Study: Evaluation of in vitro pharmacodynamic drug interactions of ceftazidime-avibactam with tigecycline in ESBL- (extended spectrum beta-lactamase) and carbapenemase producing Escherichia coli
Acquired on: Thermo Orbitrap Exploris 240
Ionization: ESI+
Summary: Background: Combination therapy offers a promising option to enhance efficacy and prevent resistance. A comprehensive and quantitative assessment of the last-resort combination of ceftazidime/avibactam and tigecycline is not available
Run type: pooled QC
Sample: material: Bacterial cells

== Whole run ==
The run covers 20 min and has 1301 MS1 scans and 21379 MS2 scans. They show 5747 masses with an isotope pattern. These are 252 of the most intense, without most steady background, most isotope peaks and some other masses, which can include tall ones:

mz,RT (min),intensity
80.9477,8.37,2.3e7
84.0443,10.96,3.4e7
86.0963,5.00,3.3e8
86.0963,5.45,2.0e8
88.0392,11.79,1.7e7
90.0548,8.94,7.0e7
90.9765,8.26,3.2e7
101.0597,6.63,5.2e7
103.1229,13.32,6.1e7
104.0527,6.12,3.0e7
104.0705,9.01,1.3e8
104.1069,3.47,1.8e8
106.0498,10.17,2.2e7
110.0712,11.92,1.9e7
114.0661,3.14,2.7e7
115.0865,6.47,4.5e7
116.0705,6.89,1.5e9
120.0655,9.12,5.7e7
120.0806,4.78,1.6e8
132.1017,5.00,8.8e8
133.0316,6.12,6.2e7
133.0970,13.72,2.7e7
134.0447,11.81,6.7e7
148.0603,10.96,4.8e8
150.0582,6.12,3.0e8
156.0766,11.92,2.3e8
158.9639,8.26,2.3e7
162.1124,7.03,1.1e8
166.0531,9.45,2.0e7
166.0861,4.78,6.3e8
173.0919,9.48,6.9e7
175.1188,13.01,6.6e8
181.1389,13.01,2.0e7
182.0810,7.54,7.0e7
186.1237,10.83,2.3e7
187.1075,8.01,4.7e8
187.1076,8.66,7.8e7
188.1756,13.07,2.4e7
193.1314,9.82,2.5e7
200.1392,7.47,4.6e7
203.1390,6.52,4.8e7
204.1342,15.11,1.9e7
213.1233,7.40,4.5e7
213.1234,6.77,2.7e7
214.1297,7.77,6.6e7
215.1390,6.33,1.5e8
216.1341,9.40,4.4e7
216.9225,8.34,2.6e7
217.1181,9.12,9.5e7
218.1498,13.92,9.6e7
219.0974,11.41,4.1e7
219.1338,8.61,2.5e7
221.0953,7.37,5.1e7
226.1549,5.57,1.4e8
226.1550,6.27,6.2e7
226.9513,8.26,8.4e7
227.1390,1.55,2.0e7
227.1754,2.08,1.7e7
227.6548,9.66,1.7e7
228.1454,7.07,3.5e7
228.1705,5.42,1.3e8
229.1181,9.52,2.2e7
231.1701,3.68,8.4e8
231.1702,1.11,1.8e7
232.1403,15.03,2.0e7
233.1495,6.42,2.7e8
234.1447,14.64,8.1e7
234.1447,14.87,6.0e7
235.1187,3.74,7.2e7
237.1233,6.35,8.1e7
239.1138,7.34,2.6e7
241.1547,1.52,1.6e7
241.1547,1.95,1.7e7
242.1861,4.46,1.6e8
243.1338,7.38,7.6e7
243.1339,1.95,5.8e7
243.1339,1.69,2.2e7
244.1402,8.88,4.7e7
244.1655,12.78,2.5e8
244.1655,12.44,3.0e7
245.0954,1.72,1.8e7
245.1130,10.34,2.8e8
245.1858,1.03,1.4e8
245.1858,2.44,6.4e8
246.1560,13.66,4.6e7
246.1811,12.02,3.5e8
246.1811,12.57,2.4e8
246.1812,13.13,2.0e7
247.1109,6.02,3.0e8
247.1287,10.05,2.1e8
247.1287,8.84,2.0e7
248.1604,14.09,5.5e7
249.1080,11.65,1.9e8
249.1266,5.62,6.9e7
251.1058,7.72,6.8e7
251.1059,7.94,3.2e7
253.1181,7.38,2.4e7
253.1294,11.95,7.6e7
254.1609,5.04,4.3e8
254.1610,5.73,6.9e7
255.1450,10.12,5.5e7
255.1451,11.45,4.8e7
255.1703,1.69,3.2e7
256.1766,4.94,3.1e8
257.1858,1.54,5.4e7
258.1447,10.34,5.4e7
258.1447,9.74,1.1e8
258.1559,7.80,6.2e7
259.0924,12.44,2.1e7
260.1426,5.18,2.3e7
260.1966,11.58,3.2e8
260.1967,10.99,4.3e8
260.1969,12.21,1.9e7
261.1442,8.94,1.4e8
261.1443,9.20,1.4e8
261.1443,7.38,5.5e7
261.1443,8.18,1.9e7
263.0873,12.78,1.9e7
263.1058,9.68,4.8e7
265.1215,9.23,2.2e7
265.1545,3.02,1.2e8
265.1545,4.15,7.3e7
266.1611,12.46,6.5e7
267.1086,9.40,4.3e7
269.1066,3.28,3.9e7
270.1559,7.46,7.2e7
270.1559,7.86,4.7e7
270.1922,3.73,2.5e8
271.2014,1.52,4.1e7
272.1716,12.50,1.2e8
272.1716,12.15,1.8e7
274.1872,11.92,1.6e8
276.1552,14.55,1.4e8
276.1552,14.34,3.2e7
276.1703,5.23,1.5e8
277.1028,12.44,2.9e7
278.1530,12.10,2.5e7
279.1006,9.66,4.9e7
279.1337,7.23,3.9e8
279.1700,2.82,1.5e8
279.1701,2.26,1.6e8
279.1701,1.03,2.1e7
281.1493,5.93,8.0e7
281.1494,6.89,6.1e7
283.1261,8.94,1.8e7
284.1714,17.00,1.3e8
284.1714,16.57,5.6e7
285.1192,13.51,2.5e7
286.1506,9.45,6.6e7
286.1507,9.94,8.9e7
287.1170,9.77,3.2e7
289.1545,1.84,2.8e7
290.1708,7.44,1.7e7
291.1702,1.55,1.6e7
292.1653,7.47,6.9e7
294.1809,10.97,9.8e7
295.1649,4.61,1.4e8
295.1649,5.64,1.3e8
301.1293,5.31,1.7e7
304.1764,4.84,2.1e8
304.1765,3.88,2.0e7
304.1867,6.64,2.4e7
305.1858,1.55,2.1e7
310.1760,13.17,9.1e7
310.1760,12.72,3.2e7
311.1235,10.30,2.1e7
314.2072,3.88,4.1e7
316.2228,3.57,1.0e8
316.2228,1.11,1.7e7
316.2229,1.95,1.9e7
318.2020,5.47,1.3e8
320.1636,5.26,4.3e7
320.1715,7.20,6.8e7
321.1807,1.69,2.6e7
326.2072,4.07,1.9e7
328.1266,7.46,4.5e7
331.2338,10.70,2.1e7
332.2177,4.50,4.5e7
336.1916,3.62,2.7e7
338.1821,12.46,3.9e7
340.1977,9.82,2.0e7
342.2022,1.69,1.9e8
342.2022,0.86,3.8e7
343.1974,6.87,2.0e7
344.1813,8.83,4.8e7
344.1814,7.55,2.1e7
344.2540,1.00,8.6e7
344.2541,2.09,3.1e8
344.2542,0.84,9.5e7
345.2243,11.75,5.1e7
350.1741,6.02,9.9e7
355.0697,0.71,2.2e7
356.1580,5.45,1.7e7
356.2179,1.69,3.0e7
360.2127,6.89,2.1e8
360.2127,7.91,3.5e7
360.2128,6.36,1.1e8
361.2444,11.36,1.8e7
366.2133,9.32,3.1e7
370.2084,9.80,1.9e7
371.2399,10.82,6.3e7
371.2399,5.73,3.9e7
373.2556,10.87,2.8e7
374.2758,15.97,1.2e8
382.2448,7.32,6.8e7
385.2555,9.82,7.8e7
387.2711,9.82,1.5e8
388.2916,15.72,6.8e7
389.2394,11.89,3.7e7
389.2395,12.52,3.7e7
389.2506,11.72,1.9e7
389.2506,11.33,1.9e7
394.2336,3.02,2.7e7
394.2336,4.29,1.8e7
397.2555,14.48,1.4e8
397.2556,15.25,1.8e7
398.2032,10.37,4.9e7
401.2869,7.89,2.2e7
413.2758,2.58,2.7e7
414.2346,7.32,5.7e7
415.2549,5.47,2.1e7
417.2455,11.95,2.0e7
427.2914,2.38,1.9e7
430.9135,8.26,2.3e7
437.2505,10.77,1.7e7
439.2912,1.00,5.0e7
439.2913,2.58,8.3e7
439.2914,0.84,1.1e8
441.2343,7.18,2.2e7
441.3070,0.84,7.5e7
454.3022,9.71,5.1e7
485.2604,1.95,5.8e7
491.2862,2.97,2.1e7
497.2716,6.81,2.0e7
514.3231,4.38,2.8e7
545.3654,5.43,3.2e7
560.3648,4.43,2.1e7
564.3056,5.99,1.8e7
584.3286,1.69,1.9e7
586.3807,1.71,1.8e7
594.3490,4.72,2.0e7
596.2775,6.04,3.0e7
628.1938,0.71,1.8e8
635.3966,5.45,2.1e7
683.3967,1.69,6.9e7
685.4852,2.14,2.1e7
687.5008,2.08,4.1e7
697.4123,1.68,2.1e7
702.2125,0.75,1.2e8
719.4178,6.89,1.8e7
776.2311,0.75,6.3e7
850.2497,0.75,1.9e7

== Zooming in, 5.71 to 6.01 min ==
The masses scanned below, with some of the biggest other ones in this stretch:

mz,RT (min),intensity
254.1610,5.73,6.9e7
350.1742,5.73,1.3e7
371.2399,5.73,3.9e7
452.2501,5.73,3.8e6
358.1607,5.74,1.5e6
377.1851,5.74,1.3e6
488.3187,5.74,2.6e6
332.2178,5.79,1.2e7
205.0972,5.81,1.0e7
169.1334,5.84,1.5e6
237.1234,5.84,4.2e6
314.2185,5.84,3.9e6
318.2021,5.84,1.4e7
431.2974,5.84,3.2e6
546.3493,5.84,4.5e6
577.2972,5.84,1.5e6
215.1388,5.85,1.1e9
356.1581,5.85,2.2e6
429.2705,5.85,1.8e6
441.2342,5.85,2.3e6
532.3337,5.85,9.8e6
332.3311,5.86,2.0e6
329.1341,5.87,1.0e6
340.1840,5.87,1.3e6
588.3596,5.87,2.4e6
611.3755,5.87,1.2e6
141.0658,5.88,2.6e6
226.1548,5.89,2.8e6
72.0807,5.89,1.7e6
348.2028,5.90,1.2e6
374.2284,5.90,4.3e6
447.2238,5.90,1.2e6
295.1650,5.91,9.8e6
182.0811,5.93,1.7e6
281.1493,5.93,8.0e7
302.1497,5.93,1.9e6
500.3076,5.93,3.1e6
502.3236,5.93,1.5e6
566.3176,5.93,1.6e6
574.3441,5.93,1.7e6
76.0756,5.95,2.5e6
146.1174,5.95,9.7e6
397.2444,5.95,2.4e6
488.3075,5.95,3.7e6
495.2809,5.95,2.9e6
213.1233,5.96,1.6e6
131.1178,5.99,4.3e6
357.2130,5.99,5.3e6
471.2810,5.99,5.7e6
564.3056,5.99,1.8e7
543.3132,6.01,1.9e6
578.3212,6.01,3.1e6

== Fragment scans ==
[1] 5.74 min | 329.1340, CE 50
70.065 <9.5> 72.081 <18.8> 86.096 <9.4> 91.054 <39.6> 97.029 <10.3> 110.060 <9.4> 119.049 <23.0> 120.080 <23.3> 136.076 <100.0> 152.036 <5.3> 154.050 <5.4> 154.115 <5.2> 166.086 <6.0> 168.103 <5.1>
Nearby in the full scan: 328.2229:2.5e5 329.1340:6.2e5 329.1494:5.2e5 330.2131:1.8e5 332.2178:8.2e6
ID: Ion C14H21N2O7+; neutral C14H20N2O7, RDBE 6; structure open.
Peaks:
- 70.065 C4H8N+
- 72.081 C4H10N+
- 86.096 C5H12N+
- 91.054 C7H7+
- 97.029 C5H5O2+
- 110.060 C6H8NO+
- 119.049 C8H7O+
- 120.080 C8H10N+
- 136.076 C8H10NO+
- 154.050 C7H8NO3+
- 166.086 C9H12NO2+

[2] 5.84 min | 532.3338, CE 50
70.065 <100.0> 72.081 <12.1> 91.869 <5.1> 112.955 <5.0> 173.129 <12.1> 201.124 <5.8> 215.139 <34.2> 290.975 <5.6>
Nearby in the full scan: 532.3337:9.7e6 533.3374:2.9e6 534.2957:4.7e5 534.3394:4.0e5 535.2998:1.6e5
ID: By mass alone: 72.081 C4H10N+, 70.065 C4H8N+. Possible markers: 70.065 (proline immonium).

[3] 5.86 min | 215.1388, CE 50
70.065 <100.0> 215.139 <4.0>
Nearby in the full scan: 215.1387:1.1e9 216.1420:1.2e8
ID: [M+H]+ of C10H18N2O3; a weak lead is H-Pro-Val-OH, CC(C)C(NC(=O)C1CCCN1)C(=O)O or something close to it. Class: Carboxylic acids and derivatives. This scan alone may not settle the call.
Peaks:
- 70.065 C4H8N+
- 215.139 C10H19N2O3+ (precursor)

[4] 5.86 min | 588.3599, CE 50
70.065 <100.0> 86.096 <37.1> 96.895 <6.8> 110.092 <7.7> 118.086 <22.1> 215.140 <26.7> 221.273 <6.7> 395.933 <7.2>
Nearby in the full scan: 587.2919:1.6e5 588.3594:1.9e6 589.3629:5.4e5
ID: By mass alone: 118.086 C5H12NO2+, 86.096 C5H12N+, 70.065 C4H8N+. Possible markers: 86.096 (leucine or isoleucine immonium), 70.065 (proline immonium).

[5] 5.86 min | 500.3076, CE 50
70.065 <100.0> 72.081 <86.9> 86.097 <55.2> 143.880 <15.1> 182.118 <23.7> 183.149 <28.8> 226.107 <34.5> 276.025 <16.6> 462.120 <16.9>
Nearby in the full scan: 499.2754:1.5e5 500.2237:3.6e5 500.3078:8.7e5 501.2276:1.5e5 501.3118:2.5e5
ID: By mass alone: 86.097 C5H12N+, 72.081 C4H10N+, 70.065 C4H8N+. Possible markers: 86.097 (leucine or isoleucine immonium), 70.065 (proline immonium). Ranked ion formulas (unconfirmed): C22H46NO11+ 0.11.

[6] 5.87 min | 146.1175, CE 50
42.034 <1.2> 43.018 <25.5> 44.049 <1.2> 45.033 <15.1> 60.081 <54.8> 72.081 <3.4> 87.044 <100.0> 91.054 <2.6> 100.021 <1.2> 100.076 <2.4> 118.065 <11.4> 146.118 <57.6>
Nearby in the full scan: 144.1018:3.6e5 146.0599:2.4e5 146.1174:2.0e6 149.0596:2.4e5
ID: Composition C7H16NO2+; not identified further.
Peaks:
- 43.018 C2H3O+
- 45.033 C2H5O+
- 60.081 C3H10N+ loss of C4H6O2
- 87.044 C4H7O2+ loss of C3H9N
- 146.118 C7H16NO2+ (precursor)

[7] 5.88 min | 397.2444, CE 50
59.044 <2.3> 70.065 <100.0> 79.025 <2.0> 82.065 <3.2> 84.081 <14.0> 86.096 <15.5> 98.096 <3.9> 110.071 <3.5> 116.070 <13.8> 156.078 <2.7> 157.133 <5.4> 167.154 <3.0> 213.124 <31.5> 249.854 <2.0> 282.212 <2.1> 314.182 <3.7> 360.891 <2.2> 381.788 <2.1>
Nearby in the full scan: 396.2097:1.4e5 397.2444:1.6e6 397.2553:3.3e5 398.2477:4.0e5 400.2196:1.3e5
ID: Ion C19H33N4O5+, likely [M+H]+ of C19H32N4O5; structure open. Class: Polypeptides.
Candidates for C19H32N4O5 [M+H]+, with the chance of each:
- CC(C)CC(N)C(=O)NC(C)C(=O)N1CCCC1C(=O)N1CCCC1C(=O)O (in silico) 0.05
- CC(C)CC(NC(=O)C(C)N)C(=O)N1CCCC1C(=O)N1CCCC1C(=O)O (in silico) 0.04
- CCC(C)C(NC(=O)C(C)N)C(=O)N1CCCC1C(=O)N1CCCC1C(=O)O (in silico) 0.04
- CCC(C)C(N)C(=O)NC(C)C(=O)N1CCCC1C(=O)N1CCCC1C(=O)O (in silico) 0.03
- something else 0.84
Peaks:
- 70.065 C4H8N+
- 84.081 C5H10N+
- 86.096 C5H12N+
- 116.070 C5H10NO2+
- 157.133 C8H17N2O+
- 213.124 C10H17N2O3+

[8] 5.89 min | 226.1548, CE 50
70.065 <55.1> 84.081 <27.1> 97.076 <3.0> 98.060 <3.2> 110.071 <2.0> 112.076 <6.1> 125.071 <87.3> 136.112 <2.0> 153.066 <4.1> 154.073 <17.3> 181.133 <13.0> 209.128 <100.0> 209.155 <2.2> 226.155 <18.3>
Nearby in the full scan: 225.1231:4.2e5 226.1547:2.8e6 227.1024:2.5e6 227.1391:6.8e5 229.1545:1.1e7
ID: Ion C11H20N3O2+, likely [M+H]+ of C11H19N3O2; structure open.
Peaks:
- 70.065 C4H8N+
- 84.081 C5H10N+
- 112.076 C6H10NO+
- 125.071 C6H9N2O+
- 153.066 C7H9N2O2+ loss of C4H11N
- 154.073 C7H10N2O2+•
- 181.133 C10H17N2O+ loss of CH3NO
- 209.128 C11H17N2O2+ loss of NH3
- 226.155 C11H20N3O2+ (precursor)

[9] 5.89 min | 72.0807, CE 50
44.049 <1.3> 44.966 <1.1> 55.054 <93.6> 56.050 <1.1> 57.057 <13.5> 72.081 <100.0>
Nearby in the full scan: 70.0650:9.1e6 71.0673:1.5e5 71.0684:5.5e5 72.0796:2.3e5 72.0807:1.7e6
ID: Composition C4H10N+; not identified further.
Peaks:
- 55.054 C4H7+ loss of NH3
- 72.081 C4H10N+ (precursor)

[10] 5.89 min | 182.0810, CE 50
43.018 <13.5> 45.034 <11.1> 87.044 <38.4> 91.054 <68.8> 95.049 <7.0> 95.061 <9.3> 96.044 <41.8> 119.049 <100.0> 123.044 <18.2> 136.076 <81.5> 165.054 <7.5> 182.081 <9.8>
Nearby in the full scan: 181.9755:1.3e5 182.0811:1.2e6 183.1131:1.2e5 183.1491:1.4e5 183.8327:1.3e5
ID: Ion C9H12NO3+, likely [M+H]+ of C9H11NO3; structure open.
Candidates for C9H11NO3 [M+H]+, with the chance of each:
- Tyrosine, NC(Cc1ccc(O)cc1)C(=O)O 0.19
- o-Tyrosine, NC(Cc1ccccc1O)C(=O)O 0.05
- something else 0.76
Peaks:
- 43.018 C2H3O+
- 45.034 C2H5O+
- 87.044 C4H7O2+ loss of C5H5NO
- 91.054 C7H7+ loss of C2H5NO3
- 95.049 C6H7O+ loss of C3H5NO2
- 96.044 C5H6NO+ loss of C4H6O2
- 119.049 C8H7O+ loss of CH5NO2
- 123.044 C7H7O2+ loss of C2H5NO
- 136.076 C8H10NO+ loss of CH2O2
- 165.054 C9H9O3+ loss of NH3
- 182.081 C9H12NO3+ (precursor)

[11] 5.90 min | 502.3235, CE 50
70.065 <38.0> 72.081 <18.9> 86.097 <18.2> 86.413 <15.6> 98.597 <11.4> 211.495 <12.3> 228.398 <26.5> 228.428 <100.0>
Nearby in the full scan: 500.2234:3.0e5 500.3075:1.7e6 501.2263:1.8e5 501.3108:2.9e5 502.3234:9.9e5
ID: Ion formula probably C23H44N5O7+. The call may need more than this one scan. Much of the strong signal is not assigned to this ion.

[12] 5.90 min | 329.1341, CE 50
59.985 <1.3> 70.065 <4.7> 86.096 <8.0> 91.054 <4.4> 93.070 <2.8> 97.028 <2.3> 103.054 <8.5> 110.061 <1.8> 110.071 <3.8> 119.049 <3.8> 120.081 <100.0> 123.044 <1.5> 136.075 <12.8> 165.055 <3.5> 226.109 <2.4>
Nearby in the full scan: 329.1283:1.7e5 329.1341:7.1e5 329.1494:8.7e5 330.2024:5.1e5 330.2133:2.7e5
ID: Ranked ion formulas (unconfirmed): C14H21N2O7+ 0.89. The first would be C14H20N2O7 as [M+H]+. Under C14H21N2O7+: peaks explained: 136.075 C8H10NO+, 120.081 C8H10N+, 103.054 C8H7+, 91.054 C7H7+, 86.096 C5H12N+, 70.065 C4H8N+. The spectrum may be mixed.

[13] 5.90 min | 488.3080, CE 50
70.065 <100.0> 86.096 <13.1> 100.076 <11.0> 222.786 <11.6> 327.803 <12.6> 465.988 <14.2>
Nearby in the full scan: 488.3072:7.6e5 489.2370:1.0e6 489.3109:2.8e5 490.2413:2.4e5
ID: Composition C22H42N5O7+; not identified further. Another ion of the same compound would help confirm this.
Peaks:
- 70.065 C4H8N+
- 86.096 C5H12N+
- 100.076 C5H10NO+

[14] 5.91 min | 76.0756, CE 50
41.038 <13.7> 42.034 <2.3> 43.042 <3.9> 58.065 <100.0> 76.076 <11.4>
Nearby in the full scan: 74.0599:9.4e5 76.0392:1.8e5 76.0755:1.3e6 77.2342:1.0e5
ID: Likely 1-Amino-2-propanol, CC(O)CN (C3H9NO, [M+H]+).
Candidates for C3H9NO [M+H]+, with the chance of each:
- 1-Amino-2-propanol, CC(O)CN 0.71
- Alaninol, CC(N)CO 0.03
- something else 0.26
Peaks:
- 41.038 C3H5+ loss of H2O + NH3
- 58.065 C3H8N+ loss of H2O
- 76.076 C3H10NO+ (precursor)

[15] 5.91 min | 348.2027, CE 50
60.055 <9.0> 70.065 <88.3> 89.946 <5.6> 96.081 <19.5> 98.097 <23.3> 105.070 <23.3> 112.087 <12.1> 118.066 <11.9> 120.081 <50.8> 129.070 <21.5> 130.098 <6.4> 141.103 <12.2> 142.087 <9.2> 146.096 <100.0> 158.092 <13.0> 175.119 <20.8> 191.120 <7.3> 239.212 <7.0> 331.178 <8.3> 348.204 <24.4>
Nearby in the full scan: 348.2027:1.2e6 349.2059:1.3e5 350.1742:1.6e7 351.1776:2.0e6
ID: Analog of 2-(2-amino-3-phenylpropanamido)-5-carbamimidamidopentanoic acid (NC(N)=NCCCC(NC(=O)C(N)Cc1ccccc1)C(=O)O); mass difference +26.0157, +C2H2. So [M+H]+ of C17H25N5O3. Treat the relationship as a lead only.
Peaks:
- 70.065 C4H8N+
- 96.081 C6H10N+
- 98.097 C6H12N+
- 112.087 C5H10N3+
- 120.081 C8H10N+
- 129.070 C10H9+
- 130.098 C5H12N3O+
- 141.103 C7H13N2O+
- 142.087 C7H12NO2+
- 146.096 C10H12N+
- 158.092 C6H12N3O2+
- 175.119 C6H15N4O2+
- 348.204 C17H26N5O3+ (precursor)

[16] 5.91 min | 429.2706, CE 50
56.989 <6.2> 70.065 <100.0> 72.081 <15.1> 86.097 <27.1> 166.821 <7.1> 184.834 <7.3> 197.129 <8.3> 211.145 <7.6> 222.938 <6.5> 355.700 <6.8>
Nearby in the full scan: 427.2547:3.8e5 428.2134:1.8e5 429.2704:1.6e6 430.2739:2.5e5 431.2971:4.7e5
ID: Appears at about the same time as scan 3, and together they fit one molecule, C10H18N2O3, as [M+H]+ there and [2M+H]+ here. That would make the ion C20H37N4O6+.
Peaks:
- 70.065 C4H8N+
- 72.081 C4H10N+
- 86.097 C5H12N+
- 197.129 C10H17N2O2+

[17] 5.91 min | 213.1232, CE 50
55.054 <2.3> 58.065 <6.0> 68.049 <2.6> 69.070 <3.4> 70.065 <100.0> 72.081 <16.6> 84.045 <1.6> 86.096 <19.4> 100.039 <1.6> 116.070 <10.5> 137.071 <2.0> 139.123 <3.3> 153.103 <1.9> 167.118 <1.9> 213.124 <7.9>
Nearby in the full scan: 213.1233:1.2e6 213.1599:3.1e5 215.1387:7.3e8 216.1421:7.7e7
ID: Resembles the [M+H]+ spectrum of Pro-ile (CCC(C)C(NC(=O)C1CCCN1)C(=O)O, m/z 229.1547); the precursor differs by -CH4. So [M+H]+ of C10H16N2O3.
Peaks:
- 55.054 C4H7+
- 68.049 C4H6N+
- 69.070 C5H9+
- 70.065 C4H8N+
- 72.081 C4H10N+
- 84.045 C4H6NO+
- 86.096 C5H12N+
- 100.039 C4H6NO2+
- 116.070 C5H10NO2+ loss of C5H7NO
- 167.118 C9H15N2O+ loss of CH2O2
- 213.124 C10H17N2O3+ (precursor)

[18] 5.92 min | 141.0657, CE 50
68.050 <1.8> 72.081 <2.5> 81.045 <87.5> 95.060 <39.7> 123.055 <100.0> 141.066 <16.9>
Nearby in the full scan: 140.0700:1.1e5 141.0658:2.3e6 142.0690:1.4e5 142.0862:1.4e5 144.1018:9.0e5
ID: Tentatively imidazole propionate, O=C(O)CCc1c[nH]cn1 (C6H8N2O2, [M+H]+).
Candidates for C6H8N2O2 [M+H]+, with the chance of each:
- imidazole propionate, O=C(O)CCc1c[nH]cn1 0.53
- 2-(1,2-dihydropyrazin-2-yl)acetic acid, O=C(O)CC1C=NC=CN1 0.05
- something else 0.42
Peaks:
- 81.045 C4H5N2+ loss of C2H4O2
- 95.060 C5H7N2+ loss of CH2O2
- 123.055 C6H7N2O+ loss of H2O
- 141.066 C6H9N2O2+ (precursor)

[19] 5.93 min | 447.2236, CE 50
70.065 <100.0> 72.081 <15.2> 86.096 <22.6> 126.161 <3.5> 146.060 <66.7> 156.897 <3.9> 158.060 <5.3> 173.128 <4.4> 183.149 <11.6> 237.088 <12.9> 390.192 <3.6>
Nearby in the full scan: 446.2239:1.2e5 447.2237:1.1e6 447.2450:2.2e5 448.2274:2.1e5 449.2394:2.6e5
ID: Ion formula probably C22H31N4O6+. The call may need more than this one scan.
Candidates for C22H30N4O6 [M+H]+, with the chance of each:
- CC(NC(=O)C1CCCN1)C(=O)NC(Cc1ccc(O)cc1)C(=O)N1CCCC1C(=O)O (in silico) 0.05
- CC(N)C(=O)N1CCCC1C(=O)NC(Cc1ccc(O)cc1)C(=O)N1CCCC1C(=O)O (in silico) 0.05
- something else 0.90
Peaks:
- 70.065 C4H8N+
- 72.081 C4H10N+
- 86.096 C5H12N+
- 146.060 C9H8NO+
- 158.060 C10H8NO+
- 173.128 C8H17N2O2+
- 183.149 C10H19N2O+
- 237.088 C11H13N2O4+

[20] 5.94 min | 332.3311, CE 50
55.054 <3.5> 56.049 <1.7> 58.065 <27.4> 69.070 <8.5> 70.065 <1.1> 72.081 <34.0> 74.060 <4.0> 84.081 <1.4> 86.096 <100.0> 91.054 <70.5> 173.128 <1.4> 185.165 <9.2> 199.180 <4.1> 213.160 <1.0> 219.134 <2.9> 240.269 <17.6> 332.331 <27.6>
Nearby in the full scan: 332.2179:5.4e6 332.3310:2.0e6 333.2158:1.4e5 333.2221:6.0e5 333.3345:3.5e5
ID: Ion C23H42N+, likely [M]+ of C23H42N; structure open. Class: Benzene and substituted derivatives.
Candidates for C23H42N [M]+, with the chance of each:
- benzyl-dodecyl-diethylazanium, CCCCCCCCCCCC[N+](CC)(CC)Cc1ccccc1 0.17
- Benzyl-dimethyl-tetradecylammonium, CCCCCCCCCCCCCC[N+](C)(C)Cc1ccccc1 0.07
- something else 0.76
Peaks:
- 58.065 C3H8N+
- 69.070 C5H9+
- 72.081 C4H10N+
- 86.096 C5H12N+
- 91.054 C7H7+
- 240.269 C16H34N+ loss of C7H8
- 332.331 C23H42N+ (precursor)

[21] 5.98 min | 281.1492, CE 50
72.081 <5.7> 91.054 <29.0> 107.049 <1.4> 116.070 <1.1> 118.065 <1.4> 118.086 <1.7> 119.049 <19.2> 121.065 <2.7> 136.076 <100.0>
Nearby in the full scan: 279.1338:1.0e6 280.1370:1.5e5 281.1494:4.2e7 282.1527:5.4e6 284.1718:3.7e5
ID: Neutral formula C14H20N2O4 ([M+H]+); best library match Tyrosyl-Valine, SMILES CC(C)C(NC(=O)C(N)Cc1ccc(O)cc1)C(=O)O. Isomers are not excluded.
Peaks:
- 72.081 C4H10N+ valine immonium
- 91.054 C7H7+ benzyl/tropylium
- 116.070 C5H10NO2+
- 118.086 C5H12NO2+
- 119.049 C8H7O+
- 121.065 C8H9O+
- 136.076 C8H10NO+ tyrosine immonium

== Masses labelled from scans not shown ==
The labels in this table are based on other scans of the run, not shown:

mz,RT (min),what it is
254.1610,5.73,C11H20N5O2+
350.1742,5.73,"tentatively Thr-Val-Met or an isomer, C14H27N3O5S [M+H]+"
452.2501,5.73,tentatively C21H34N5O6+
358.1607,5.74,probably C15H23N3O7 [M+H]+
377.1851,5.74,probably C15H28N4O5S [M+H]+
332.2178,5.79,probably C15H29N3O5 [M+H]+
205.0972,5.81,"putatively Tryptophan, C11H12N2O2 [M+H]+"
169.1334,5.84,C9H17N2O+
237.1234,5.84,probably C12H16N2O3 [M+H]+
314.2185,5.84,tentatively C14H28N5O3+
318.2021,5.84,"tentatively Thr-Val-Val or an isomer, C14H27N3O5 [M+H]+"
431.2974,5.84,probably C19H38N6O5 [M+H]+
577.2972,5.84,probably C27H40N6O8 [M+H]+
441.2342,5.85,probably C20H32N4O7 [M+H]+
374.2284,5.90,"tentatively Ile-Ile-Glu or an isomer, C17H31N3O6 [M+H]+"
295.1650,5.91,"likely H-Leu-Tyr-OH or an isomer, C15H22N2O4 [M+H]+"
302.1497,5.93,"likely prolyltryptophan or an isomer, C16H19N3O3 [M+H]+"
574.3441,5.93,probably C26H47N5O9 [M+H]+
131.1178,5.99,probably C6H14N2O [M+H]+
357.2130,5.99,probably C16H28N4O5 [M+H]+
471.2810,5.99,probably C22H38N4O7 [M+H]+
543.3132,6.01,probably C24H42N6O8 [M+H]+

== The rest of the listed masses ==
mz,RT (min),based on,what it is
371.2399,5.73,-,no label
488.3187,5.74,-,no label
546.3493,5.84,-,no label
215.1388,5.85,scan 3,"tentatively H-Pro-Val-OH or an isomer, C10H18N2O3 [M+H]+"
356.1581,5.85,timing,probably [M+K]+ of the molecule that gives 318.2021 (tentatively Thr-Val-Val or an isomer)
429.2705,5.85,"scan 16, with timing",probably [2M+H]+ of the molecule that gives 215.1388 (tentatively H-Pro-Val-OH or an isomer)
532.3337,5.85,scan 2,no label
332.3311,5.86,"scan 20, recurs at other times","probably C23H42N [M]+ (perhaps background, or a peak's tail)"
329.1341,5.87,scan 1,C14H21N2O7+
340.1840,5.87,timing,probably [M+Na]+ of the molecule that gives 318.2021 (tentatively Thr-Val-Val or an isomer)
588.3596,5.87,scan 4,no label
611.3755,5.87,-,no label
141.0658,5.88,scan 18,"tentatively imidazole propionate, C6H8N2O2 [M+H]+"
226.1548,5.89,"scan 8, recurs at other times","probably C11H19N3O2 [M+H]+ (perhaps background, or a peak's tail)"
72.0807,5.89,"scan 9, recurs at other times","C4H10N+ (perhaps background, or a peak's tail)"
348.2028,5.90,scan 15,probably C17H25N5O3 [M+H]+
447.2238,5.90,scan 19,tentatively C22H31N4O6+
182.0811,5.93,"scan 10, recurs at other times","probably C9H11NO3 [M+H]+ (perhaps background, or a peak's tail)"
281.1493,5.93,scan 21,"putatively Tyrosyl-Valine, C14H20N2O4 [M+H]+"
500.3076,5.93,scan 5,no label
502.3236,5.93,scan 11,tentatively C23H44N5O7+ (the spectrum may be mixed)
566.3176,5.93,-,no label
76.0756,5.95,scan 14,"likely 1-Amino-2-propanol, C3H9NO [M+H]+"
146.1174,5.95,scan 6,C7H16NO2+
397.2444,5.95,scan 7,probably C19H32N4O5 [M+H]+
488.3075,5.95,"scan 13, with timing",probably [M+NH4]+ of the molecule that gives 471.2810 (C22H38N4O7)
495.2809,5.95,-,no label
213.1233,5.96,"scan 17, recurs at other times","probably C10H16N2O3 [M+H]+ (perhaps background, or a peak's tail)"
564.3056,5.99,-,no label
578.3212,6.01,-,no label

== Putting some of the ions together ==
- At 5.84 min, 3 masses probably come from one molecule, tentatively Thr-Val-Val or an isomer (C14H27N3O5): 318.2021 [M+H]+, 340.1840 [M+Na]+ and 356.1581 [M+K]+.
- At 5.85 min, 2 masses probably come from one molecule, tentatively H-Pro-Val-OH or an isomer (C10H18N2O3): 215.1388 [M+H]+ and 429.2705 [2M+H]+.
- At 5.99 min, 2 masses probably come from one molecule, C22H38N4O7: 471.2810 [M+H]+ and 488.3075 [M+NH4]+.